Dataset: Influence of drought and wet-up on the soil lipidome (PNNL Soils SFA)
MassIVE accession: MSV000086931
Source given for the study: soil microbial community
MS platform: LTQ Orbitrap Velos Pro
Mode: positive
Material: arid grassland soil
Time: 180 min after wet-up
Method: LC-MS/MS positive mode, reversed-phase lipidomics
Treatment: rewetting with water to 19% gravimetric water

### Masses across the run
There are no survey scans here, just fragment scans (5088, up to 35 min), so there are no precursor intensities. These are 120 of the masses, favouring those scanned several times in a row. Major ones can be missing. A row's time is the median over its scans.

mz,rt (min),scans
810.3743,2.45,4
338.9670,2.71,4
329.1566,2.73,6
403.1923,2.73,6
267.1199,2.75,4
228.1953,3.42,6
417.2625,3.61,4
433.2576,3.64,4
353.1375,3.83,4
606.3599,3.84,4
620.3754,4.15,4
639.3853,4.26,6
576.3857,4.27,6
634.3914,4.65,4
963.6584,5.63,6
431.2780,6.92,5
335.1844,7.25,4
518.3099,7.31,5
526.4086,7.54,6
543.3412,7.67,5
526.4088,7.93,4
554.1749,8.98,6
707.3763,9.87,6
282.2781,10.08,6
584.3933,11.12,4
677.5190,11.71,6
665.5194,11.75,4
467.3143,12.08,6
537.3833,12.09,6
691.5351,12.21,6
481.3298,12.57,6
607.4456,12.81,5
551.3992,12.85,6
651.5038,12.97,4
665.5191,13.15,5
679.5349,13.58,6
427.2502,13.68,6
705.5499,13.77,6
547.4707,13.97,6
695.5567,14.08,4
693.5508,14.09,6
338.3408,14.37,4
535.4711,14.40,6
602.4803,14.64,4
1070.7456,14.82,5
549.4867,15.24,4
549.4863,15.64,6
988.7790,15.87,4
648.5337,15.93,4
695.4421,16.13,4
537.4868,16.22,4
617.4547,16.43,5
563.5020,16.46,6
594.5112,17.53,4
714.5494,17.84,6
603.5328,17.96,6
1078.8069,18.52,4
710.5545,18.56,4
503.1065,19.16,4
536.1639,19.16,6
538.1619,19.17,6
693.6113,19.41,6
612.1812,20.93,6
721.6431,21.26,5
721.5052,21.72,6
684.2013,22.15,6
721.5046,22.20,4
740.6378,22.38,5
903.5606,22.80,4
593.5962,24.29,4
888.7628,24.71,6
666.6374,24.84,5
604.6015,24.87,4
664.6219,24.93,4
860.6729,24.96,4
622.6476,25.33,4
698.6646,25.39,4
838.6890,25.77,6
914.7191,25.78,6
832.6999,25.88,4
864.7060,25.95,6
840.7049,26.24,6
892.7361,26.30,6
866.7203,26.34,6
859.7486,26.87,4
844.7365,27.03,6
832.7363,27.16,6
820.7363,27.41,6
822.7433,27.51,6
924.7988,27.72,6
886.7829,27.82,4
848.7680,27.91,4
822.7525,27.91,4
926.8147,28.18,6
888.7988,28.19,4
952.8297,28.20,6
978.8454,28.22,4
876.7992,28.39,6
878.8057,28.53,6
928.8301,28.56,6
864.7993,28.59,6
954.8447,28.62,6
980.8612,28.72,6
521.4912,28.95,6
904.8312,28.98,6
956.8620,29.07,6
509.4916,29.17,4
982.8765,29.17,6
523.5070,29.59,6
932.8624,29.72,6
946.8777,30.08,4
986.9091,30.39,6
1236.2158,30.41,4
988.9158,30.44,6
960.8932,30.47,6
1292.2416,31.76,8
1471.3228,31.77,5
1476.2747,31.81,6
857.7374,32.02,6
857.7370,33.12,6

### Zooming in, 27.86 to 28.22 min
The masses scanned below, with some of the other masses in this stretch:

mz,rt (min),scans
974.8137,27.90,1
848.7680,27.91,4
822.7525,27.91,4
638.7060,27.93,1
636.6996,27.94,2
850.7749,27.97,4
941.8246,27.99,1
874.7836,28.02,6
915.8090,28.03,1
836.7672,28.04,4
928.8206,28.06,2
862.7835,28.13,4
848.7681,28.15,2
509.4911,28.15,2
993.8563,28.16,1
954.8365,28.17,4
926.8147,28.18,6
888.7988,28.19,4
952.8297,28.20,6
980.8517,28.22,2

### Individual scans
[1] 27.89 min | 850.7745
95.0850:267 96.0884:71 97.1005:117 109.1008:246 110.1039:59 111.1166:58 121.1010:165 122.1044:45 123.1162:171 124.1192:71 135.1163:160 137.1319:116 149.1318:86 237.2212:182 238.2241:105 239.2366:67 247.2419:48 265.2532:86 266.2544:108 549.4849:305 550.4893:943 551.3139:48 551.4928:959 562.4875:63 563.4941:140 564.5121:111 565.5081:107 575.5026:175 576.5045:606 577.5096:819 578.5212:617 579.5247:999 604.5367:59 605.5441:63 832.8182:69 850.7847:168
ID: Composition C53H102NO6+; not identified further. What was isolated is the M+2 isotope of that ion.

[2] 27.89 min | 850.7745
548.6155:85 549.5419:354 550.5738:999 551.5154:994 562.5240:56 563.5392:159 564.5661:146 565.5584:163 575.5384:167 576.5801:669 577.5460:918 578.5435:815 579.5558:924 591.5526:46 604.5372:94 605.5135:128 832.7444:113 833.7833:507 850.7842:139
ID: Ion formula probably C53H102NO6+. What was isolated is the M+2 isotope of that ion.

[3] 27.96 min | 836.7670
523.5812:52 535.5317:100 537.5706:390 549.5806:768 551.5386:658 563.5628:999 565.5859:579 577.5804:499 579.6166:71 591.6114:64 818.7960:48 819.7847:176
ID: Ion formula probably C52H102NO6+.

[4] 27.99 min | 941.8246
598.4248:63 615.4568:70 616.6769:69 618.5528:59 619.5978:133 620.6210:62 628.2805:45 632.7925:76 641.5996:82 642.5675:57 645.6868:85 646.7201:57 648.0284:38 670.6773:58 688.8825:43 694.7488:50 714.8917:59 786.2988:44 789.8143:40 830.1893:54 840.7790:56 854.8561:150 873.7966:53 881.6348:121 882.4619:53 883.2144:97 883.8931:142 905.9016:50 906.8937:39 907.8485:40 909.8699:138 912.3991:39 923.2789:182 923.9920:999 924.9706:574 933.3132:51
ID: Ion formula probably C59H109N2O6+. Another ion of the same compound would help confirm this.

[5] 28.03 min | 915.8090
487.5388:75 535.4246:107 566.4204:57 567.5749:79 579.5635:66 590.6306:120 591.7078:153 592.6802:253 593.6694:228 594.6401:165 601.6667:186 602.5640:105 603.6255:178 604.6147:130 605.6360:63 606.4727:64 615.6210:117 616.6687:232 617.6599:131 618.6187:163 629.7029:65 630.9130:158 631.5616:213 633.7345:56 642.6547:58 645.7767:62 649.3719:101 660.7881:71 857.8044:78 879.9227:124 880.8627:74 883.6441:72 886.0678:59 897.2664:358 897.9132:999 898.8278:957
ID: Ion formula probably C57H107N2O6+. Another ion of the same compound would help confirm this.

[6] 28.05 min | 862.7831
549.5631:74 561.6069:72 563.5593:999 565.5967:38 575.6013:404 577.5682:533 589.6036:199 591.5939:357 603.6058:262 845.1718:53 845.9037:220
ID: Ion formula probably C54H104NO6+.

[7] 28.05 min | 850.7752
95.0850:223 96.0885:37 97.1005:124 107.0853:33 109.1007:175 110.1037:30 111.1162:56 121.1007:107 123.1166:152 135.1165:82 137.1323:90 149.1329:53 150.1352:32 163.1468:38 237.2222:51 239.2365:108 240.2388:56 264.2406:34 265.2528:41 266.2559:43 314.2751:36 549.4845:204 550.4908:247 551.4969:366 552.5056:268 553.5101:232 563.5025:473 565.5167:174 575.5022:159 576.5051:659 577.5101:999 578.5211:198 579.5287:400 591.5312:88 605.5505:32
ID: Ion formula probably C53H102NO6+. What was isolated is the M+2 isotope of that ion.

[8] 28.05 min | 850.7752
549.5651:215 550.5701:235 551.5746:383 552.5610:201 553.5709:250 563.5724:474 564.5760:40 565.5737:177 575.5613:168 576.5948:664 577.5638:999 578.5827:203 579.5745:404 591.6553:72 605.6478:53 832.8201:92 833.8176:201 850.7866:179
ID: Composition C53H102NO6+; not identified further. What was isolated is the M+2 isotope of that ion.

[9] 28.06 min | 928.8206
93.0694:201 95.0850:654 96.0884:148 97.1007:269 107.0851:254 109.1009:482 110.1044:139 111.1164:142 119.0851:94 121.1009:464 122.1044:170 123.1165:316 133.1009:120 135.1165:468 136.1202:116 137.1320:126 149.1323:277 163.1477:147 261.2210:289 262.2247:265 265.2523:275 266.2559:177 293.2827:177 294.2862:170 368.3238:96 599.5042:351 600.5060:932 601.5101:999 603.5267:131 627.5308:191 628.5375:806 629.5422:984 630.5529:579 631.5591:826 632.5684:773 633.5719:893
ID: Composition C59H108NO6+; not identified further. What was isolated is the M+2 isotope of that ion.

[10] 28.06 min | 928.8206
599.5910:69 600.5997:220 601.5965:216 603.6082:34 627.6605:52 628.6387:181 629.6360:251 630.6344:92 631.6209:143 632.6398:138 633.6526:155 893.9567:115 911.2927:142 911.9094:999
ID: Ion formula probably C59H108NO6+. What was isolated is the M+2 isotope of that ion.

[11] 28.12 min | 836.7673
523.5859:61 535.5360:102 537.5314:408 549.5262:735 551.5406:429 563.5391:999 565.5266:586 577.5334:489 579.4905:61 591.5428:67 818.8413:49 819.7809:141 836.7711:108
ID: Ion formula probably C52H102NO6+.

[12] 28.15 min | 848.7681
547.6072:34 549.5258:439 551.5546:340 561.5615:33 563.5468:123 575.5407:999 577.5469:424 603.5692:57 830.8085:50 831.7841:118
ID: Ion formula probably C53H102NO6+. A better scan would help confirm this.

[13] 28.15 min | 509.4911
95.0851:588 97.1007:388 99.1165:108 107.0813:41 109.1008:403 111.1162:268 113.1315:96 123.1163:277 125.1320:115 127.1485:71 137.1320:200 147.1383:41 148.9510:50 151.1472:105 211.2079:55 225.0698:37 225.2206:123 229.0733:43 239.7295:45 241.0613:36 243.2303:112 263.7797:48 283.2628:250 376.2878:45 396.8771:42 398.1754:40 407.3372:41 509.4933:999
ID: Ion formula probably C33H65O3+. Estimated probability 0.66.
Peak assignments:
  95.0851 C7H11+
  97.1007 C7H13+
  99.1165 C7H15+
  109.1008 C8H13+
  111.1162 C8H15+
  113.1315 C8H17+
  123.1163 C9H15+
  125.1320 C9H17+
  127.1485 C9H19+
  137.1320 C10H17+
  147.1383 C8H19O2+
  151.1472 C11H19+
  225.2206 C15H29O+
  283.2628 C18H35O2+
  509.4933 C33H65O3+ precursor

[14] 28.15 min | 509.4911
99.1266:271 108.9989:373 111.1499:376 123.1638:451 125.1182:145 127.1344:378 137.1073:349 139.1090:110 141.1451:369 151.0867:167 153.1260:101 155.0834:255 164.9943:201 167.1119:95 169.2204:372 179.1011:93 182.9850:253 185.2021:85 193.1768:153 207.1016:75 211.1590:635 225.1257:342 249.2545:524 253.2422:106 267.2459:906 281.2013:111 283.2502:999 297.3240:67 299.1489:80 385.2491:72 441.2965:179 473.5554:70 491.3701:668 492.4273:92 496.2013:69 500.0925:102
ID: By mass alone: 151.0867 C8H11N2O+, 137.1073 C8H13N2+.

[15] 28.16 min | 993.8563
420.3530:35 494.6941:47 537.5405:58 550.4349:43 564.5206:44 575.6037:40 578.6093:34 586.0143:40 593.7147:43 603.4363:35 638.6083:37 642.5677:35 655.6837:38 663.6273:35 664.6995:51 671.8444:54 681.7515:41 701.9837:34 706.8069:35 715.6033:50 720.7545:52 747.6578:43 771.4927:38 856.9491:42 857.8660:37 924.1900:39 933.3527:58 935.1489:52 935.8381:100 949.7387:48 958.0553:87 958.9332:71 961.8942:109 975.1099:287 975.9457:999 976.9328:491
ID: Composition C63H113N2O6+; not identified further. Another ion of the same compound would help confirm this.

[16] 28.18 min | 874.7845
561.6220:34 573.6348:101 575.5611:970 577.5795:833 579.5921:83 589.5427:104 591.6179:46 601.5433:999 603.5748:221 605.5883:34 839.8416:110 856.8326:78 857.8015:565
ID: Ion formula probably C55H104NO6+. A better scan would help confirm this. Estimated probability 0.81.
Peak assignments:
  589.5427 C38H71NO3+•
  601.5433 C39H71NO3+•

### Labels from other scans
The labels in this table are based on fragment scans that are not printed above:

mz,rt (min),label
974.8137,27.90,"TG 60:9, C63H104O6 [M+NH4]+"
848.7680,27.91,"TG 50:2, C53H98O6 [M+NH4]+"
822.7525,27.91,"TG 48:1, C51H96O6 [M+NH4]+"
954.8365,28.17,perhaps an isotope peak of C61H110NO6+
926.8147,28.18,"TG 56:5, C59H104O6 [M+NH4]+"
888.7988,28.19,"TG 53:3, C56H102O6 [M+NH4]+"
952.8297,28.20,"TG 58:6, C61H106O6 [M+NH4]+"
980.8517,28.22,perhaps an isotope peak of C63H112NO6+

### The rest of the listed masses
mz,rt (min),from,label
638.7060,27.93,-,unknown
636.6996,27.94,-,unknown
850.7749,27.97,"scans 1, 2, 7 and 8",perhaps an isotope peak of C53H102NO6+
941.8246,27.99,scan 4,tentatively C59H109N2O6+
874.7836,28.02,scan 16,tentatively C55H104NO6+
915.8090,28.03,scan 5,tentatively C57H107N2O6+
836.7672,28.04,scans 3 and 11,tentatively C52H102NO6+
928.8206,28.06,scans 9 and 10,perhaps an isotope peak of C59H108NO6+
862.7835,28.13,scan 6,tentatively C54H104NO6+
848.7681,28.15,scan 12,tentatively C53H102NO6+
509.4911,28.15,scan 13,tentatively C33H65O3+
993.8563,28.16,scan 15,probably C63H113N2O6+